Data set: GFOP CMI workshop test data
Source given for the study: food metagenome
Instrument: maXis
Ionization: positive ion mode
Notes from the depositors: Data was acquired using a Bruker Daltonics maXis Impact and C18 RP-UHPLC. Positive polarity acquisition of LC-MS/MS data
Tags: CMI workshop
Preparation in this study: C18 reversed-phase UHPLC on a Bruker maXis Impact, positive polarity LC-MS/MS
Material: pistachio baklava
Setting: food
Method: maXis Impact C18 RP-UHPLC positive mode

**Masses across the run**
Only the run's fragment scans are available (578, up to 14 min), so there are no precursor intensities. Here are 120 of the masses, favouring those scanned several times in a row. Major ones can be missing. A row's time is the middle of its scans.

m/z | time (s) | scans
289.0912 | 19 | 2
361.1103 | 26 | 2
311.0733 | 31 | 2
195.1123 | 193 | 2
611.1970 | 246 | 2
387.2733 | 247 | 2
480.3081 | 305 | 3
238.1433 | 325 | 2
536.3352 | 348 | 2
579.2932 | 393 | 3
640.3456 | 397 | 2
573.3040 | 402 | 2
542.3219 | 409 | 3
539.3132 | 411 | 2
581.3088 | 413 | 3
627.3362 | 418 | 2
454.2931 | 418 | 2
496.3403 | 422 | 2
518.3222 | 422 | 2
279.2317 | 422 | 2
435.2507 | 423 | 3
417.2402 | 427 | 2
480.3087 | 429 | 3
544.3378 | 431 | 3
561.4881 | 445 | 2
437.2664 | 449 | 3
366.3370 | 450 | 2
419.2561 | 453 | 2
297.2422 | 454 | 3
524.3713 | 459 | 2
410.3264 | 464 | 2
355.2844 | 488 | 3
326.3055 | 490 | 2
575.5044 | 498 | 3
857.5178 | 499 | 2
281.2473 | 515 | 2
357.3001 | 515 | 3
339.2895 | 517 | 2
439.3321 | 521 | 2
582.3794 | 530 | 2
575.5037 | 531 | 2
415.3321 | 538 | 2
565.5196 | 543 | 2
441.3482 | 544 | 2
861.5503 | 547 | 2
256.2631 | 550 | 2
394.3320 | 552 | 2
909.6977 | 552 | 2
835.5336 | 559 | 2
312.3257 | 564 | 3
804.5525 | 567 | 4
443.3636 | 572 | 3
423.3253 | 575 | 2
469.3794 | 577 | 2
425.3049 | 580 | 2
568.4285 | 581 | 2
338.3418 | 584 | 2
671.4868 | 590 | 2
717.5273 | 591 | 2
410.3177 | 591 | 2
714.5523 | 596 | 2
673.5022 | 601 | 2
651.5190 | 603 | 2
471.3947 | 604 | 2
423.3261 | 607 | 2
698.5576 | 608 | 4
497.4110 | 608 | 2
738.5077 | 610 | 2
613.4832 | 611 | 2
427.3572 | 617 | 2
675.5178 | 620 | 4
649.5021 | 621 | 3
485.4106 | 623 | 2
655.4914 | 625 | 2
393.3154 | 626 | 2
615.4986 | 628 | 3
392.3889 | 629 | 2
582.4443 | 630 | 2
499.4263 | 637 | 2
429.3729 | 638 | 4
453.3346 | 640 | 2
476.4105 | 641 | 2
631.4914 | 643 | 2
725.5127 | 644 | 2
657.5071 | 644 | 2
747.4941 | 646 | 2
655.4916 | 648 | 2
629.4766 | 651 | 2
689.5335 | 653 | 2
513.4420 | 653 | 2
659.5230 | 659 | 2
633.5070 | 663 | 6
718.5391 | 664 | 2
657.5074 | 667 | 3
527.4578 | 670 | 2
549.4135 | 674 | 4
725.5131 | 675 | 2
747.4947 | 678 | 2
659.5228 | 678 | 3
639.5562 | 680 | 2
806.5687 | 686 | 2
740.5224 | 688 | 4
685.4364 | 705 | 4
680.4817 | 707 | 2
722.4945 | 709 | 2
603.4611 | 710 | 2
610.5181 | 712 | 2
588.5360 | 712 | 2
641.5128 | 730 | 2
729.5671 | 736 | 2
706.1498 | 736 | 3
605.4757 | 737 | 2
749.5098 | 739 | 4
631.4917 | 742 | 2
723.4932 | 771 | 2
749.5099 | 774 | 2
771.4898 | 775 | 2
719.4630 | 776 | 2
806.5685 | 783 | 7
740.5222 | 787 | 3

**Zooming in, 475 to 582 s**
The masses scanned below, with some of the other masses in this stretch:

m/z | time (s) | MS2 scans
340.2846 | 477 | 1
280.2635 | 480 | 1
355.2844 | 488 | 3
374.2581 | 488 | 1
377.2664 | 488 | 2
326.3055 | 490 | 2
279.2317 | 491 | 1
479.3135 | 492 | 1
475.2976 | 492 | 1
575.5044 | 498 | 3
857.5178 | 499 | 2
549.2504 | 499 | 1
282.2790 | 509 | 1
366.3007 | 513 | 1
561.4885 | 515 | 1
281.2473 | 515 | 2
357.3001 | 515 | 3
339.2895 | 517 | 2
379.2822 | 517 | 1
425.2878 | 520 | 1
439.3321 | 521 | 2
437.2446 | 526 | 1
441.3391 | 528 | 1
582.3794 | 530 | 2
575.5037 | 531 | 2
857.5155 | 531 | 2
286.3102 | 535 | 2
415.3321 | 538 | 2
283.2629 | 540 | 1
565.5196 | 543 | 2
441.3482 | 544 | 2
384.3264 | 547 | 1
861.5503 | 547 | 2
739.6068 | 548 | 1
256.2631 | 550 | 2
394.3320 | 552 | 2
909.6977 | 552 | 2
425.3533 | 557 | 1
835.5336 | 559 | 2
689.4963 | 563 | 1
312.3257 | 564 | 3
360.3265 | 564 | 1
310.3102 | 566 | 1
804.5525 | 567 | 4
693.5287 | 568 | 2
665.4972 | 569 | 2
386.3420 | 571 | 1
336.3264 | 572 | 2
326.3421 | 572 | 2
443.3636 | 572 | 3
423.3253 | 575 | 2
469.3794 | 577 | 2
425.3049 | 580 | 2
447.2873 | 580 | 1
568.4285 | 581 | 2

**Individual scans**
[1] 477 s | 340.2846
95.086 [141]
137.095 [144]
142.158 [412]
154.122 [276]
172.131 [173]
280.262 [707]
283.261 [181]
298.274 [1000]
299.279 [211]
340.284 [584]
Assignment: Assigned ions: 298.274 C18H36NO2+, 280.262 C18H34NO+. Likely formula C20H37NO3 ([M+H]+, ion C20H38NO3+). (p = 0.77) Class: Fatty Acyls.

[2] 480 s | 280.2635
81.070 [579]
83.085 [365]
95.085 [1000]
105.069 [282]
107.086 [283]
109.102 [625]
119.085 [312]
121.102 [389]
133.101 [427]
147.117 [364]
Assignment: Peaks explained: 109.102 C8H13+, 95.085 C7H11+, 81.070 C6H9+. Tentatively the lipid FA 18:2 amide (C18H33NO, [M+H]+). (p = 0.65)

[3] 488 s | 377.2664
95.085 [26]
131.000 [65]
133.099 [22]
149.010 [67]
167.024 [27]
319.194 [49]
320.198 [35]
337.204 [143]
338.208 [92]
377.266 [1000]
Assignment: Composition C21H38NaO4+; not identified further. Another ion of the same compound would help confirm this.

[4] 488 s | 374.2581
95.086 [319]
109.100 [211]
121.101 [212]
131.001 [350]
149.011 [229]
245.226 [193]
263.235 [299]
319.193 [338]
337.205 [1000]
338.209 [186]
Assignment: Small ions: 121.101 C9H13+, 109.100 C8H13+, 95.086 C7H11+.

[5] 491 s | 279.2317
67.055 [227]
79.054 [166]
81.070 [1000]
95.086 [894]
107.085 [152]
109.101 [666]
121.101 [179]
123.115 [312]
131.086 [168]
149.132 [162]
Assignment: Fragments: 109.101 C8H13+, 95.086 C7H11+, 81.070 C6H9+. Likely the lipid FA 18:3 (C18H30O2, [M+H]+). (p = 0.82)

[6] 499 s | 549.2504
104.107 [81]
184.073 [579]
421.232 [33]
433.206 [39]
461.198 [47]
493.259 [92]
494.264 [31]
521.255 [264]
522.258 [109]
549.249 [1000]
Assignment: Neutral losses: CO to 521.255. Small ions: 104.107 C5H14NO+.

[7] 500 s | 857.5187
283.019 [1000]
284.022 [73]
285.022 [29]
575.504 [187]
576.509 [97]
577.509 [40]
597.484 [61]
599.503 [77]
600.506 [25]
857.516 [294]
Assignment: Fragments: 599.503 C39H67O4+, 575.504 C37H67O4+, 283.019 C6H13NaO9P+. Lipid PI 34:2 (C43H79O13P, [M+Na]+); chains and positions are not fixed. (p = 0.98)

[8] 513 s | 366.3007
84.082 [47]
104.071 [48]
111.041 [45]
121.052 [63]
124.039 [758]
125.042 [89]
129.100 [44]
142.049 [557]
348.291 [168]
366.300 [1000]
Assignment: Assigned product ions: 348.291 C22H38NO2+, 142.049 C6H8NO3+, 124.039 C6H6NO2+, 104.071 C4H10NO2+. Likely formula C22H39NO3 ([M+H]+, ion C22H40NO3+). (p = 0.90)

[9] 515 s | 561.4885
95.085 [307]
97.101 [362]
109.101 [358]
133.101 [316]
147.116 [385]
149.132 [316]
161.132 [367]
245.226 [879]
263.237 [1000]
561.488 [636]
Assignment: Assigned product ions: 263.237 C18H31O+, 245.226 C18H29+, 161.132 C12H17+, 147.116 C11H15+, 109.101 C8H13+, 97.101 C7H13+. Composition C36H65O4+; not identified further. (p = 1.00) Class: Fatty Acyls.

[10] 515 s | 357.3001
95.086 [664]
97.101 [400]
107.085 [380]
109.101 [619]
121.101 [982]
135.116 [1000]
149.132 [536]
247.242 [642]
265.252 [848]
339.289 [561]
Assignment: Assigned ions: 265.252 C18H33O+, 135.116 C10H15+, 121.101 C9H13+. Lipid MG 18:1 (C21H40O4, [M+H]+), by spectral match.

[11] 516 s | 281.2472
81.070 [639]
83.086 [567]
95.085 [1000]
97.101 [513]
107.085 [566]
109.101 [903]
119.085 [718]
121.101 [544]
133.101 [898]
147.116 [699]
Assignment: Fragments: 109.101 C8H13+, 95.085 C7H11+. Composition C18H33O2+; not identified further. (p = 1.00)

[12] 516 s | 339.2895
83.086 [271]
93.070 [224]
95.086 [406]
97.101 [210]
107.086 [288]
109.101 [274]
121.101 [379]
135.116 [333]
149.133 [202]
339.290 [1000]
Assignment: Comes out with scan 10, and the two masses fit one molecule, C21H40O4, as [M+H]+ there and [M+H-H2O]+ here. So this ion is probably C21H39O3+.

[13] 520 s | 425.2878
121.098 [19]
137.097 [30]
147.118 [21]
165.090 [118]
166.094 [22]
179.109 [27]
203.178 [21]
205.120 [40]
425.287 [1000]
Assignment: Composition C22H42NaO6+; not identified further. Another ion of the same compound would help confirm this. (p = 0.94)

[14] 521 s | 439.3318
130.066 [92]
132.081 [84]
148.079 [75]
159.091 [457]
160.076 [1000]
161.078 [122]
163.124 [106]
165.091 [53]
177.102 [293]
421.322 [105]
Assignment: Peaks explained: 177.102 C10H13N2O+, 160.076 C10H10NO+, 159.091 C10H11N2+. Tentatively the lipid FA 18:2 amide of serotonin (C28H42N2O2, [M+H]+). (p = 0.56)

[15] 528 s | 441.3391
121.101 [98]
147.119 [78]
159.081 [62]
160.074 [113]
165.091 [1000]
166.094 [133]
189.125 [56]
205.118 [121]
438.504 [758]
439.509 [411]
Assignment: Small ions: 165.091 C10H13O2+, 121.101 C9H13+.

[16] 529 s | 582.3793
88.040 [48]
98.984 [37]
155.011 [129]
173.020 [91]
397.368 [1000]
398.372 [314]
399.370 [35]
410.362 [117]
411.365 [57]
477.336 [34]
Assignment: Assigned product ions: 410.362 C25H48NO3+, 397.368 C25H49O3+, 155.011 C3H8O5P+, 88.040 C3H6NO2+. Tentatively the lipid LPS 22:0 (C28H56NO9P, [M+H]+). (p = 0.68)

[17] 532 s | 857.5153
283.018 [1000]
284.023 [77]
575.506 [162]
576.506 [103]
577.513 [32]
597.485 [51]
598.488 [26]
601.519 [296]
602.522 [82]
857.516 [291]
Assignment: Fragments: 601.519 C39H69O4+, 283.018 C6H13NaO9P+. Likely formula C43H79O13P ([M+Na]+, ion C43H79NaO13P+). (p = 0.99) Class: Glycerophospholipids.

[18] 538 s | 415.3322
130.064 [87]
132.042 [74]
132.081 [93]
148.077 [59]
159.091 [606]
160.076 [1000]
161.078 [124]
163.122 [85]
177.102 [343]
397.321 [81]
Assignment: Fragment formulas: 160.076 C10H10NO+, 159.091 C10H11N2+. [M+H]+ of C26H42N2O2; a weak lead is C16 0 N-Acyl Serotonin, CCCCCCCCCCCCCCCC(=O)NCCc1c[nH]c2ccc(O)cc12 or something close to it. (p = 0.54) Class: Indoles and derivatives.

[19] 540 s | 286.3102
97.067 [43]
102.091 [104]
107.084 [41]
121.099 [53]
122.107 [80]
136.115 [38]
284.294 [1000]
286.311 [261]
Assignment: Best ion formula, uncertain: C18H40NO+.

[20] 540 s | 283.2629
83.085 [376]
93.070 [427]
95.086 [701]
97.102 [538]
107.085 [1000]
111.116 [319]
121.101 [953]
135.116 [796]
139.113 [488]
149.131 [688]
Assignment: Peaks explained: 149.131 C11H17+, 135.116 C10H15+, 121.101 C9H13+, 107.085 C8H11+, 97.102 C7H13+, 95.086 C7H11+. Composition C18H35O2+; not identified further. (p = 1.00) Class: Fatty Acyls.

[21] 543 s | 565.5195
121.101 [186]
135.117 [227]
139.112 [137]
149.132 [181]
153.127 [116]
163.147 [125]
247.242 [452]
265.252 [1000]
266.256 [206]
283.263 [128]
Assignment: Assigned product ions: 265.252 C18H33O+, 247.242 C18H31+. Composition C36H69O4+; not identified further. (p = 1.00)

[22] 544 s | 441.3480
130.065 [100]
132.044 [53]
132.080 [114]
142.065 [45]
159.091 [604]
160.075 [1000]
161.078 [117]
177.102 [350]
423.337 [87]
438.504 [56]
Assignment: Neutral losses: H2O (water) to 423.337. Diagnostic: 130.065 indolylmethyl (quinolinium). [M+H]+ of C28H44N2O2. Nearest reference: FA 18:1 amide of serotonin; the fit is partial.

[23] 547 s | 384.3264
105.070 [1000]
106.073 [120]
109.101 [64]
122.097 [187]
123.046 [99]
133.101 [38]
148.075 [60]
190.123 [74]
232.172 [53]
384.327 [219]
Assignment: Peaks explained: 190.123 C12H16NO+, 122.097 C8H12N+, 105.070 C8H9+. Likely formula C26H41NO ([M+H]+, ion C26H42NO+). (p = 0.71) Class: Fatty Acyls.

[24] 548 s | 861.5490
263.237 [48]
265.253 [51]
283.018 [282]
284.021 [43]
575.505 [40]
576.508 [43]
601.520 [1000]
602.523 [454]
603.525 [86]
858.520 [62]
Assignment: Peaks explained: 601.520 C39H69O4+, 265.253 C18H33O+. Likely formula C45H81O13P ([M+H]+, ion C45H82O13P+). (p = 0.84)

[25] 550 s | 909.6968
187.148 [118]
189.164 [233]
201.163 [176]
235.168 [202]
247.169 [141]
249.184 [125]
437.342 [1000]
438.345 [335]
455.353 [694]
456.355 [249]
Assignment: Fragment formulas: 455.353 C30H47O3+, 437.342 C30H45O2+, 189.164 C14H21+. Best ion formula, uncertain: C60H93O6+. (p = 0.72)

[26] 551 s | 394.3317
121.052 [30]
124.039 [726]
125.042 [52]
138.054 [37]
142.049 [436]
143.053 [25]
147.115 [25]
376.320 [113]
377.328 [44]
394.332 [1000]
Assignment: Fragment formulas: 376.320 C24H42NO2+, 142.049 C6H8NO3+, 124.039 C6H6NO2+. Best ion formula, uncertain: C24H44NO3+. (p = 0.53)

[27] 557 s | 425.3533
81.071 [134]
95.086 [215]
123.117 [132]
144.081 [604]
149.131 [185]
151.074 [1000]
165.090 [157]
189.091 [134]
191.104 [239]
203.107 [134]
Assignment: Small ions: 144.081 C10H10N+, 123.117 C9H15+, 95.086 C7H11+.

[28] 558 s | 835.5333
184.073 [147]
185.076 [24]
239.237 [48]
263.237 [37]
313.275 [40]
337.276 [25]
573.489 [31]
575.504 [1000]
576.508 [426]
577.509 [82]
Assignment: Fragments: 575.504 C37H67O4+, 239.237 C16H31O+. Likely formula C43H79O13P ([M+H]+, ion C43H80O13P+). (p = 0.94)

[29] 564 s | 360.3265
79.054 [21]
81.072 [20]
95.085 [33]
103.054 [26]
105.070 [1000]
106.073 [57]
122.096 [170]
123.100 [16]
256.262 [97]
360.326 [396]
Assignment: Assigned ions: 256.262 C16H34NO+, 122.096 C8H12N+, 105.070 C8H9+. [M+H]+ of C24H41NO; probably C16 0 N-Acyl 2-phenylethylamine, CCCCCCCCCCCCCCCC(=O)NCCc1ccccc1 or a near isomer. (p = 0.80) Class: Fatty Acyls.

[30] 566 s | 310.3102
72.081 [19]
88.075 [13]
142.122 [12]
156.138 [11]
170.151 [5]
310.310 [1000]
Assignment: Fragments: 156.138 C9H18NO+, 142.122 C8H16NO+, 88.075 C4H10NO+, 72.081 C4H10N+. Likely formula C20H39NO ([M+H]+, ion C20H40NO+). (p = 0.77).
Structure candidates for C20H39NO [M+H]+, most likely first: 1-Hexadecanoylpyrrolidine, CCCCCCCCCCCCCCCC(=O)N1CCCC1: 0.11; CCCCCCC1CC1CCCCCCCCCCC(N)=O (in silico): 0.04; not listed: 0.85

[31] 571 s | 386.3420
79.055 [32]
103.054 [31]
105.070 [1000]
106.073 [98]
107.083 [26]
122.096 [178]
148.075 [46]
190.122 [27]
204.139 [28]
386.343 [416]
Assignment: Tentatively the lipid FA 18:1 amide of phenethylamine (C26H43NO, [M+H]+). (p = 0.52)

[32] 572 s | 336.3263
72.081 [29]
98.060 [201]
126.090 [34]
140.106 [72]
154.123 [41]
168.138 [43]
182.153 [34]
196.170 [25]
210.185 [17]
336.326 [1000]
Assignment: Fragments: 168.138 C10H18NO+, 140.106 C8H14NO+, 98.060 C5H8NO+. Tentatively the lipid FA 18:1 amide of pyrrolidine (C22H41NO, [M+H]+). (p = 0.56)

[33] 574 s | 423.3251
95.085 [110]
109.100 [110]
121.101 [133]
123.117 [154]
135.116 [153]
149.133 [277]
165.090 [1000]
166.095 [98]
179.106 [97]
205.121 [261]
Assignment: Assigned product ions: 165.090 C10H13O2+, 149.133 C11H17+. Composition C29H43O2+; not identified further. (p = 1.00)

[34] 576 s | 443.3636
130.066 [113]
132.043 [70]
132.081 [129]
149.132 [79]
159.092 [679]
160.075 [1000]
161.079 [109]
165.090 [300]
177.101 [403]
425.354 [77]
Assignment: Assigned ions: 177.101 C10H13N2O+, 165.090 C10H13O2+, 160.075 C10H10NO+, 159.092 C10H11N2+, 149.132 C11H17+, 132.081 C9H10N+. [M+H]+ of C28H46N2O2; a weak lead is C18 0 N-Acyl Serotonin, CCCCCCCCCCCCCCCCCC(=O)NCCc1c[nH]c2ccc(O)cc12 or something close to it. (p = 0.60)

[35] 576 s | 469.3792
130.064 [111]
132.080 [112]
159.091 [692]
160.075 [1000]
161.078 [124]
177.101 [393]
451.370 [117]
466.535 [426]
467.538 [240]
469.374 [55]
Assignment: Assigned product ions: 160.075 C10H10NO+, 159.091 C10H11N2+. Likely formula C30H48N2O2 ([M+H]+, ion C30H49N2O2+). (p = 0.99)

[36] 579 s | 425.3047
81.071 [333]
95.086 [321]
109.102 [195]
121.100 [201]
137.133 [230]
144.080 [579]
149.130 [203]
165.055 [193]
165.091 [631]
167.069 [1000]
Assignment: Assigned ions: 167.069 C9H11O3+, 165.091 C10H13O2+. Composition C28H41O3+; not identified further. (p = 0.97)

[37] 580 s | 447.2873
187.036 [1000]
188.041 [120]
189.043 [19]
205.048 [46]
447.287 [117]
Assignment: Likely formula C28H40O3 ([M+Na]+, ion C28H40NaO3+). (p = 0.91)

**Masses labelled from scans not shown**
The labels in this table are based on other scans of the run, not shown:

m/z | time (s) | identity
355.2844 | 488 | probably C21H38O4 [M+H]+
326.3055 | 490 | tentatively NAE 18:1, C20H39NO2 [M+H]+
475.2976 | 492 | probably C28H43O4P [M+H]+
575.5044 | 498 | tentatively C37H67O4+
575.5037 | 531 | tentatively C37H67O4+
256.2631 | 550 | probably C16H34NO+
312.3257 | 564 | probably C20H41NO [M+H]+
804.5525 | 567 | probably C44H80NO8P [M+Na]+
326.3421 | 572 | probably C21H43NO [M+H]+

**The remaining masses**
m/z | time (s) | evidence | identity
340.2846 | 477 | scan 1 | probably C20H37NO3 [M+H]+
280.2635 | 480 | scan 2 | tentatively FA 18:2 amide, C18H33NO [M+H]+
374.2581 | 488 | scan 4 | unknown
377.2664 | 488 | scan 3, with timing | probably [M+Na]+ of the molecule that gives 355.2844 (C21H38O4)
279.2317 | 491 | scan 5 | likely FA 18:3, C18H30O2 [M+H]+
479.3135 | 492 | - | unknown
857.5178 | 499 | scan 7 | PI 34:2, C43H79O13P [M+Na]+
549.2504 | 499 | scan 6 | unknown
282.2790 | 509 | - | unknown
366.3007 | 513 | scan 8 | probably C22H39NO3 [M+H]+
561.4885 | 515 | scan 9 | C36H65O4+
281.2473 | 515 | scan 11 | C18H33O2+
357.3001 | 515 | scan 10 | putatively MG 18:1, C21H40O4 [M+H]+
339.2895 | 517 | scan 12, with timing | probably [M+H-H2O]+ of the molecule that gives 357.3001 (putatively MG 18:1)
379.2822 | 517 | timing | probably [M+Na]+ of the molecule that gives 357.3001 (putatively MG 18:1)
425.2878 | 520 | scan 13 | probably C22H42NaO6+
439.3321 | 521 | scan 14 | tentatively FA 18:2 amide of serotonin, C28H42N2O2 [M+H]+
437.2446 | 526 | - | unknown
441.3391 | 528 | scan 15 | unknown
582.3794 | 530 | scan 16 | tentatively LPS 22:0, C28H56NO9P [M+H]+
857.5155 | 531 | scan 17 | probably C43H79O13P [M+Na]+
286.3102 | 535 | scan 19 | tentatively C18H40NO+
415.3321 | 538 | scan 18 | tentatively C16 0 N-Acyl Serotonin or an isomer, C26H42N2O2 [M+H]+
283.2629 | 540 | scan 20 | C18H35O2+
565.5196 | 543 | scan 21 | C36H69O4+
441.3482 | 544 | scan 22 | tentatively FA 18:1 amide of serotonin or an isomer, C28H44N2O2 [M+H]+
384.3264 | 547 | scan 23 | probably C26H41NO [M+H]+
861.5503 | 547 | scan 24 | probably C45H81O13P [M+H]+
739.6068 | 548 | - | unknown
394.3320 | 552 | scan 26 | tentatively C24H44NO3+
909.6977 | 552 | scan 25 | tentatively C60H93O6+
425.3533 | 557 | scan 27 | unknown
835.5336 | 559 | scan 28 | probably C43H79O13P [M+H]+
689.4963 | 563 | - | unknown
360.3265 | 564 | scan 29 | likely C16 0 N-Acyl 2-phenylethylamine or an isomer, C24H41NO [M+H]+
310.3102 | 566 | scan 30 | probably C20H39NO [M+H]+
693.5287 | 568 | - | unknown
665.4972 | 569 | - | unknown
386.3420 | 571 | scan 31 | tentatively FA 18:1 amide of phenethylamine, C26H43NO [M+H]+
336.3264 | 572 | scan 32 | tentatively FA 18:1 amide of pyrrolidine, C22H41NO [M+H]+, usually a lab contaminant
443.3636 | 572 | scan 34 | tentatively C18 0 N-Acyl Serotonin or an isomer, C28H46N2O2 [M+H]+
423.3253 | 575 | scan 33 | C29H43O2+
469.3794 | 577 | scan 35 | probably C30H48N2O2 [M+H]+
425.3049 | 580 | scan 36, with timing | probably [M+H]+ of the molecule that gives 447.2873 (C28H40O3)
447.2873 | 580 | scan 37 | probably C28H40O3 [M+Na]+
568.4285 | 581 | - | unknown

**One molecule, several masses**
- At 488 s, 2 masses probably come from one molecule, C21H38O4: 355.2844 [M+H]+ and 377.2664 [M+Na]+.
- At 515 s, 3 masses probably come from one molecule, putatively MG 18:1 (C21H40O4): 357.3001 [M+H]+, 379.2822 [M+Na]+ and 339.2895 [M+H-H2O]+.
- At 580 s, 2 masses probably come from one molecule, C28H40O3: 447.2873 [M+Na]+ and 425.3049 [M+H]+.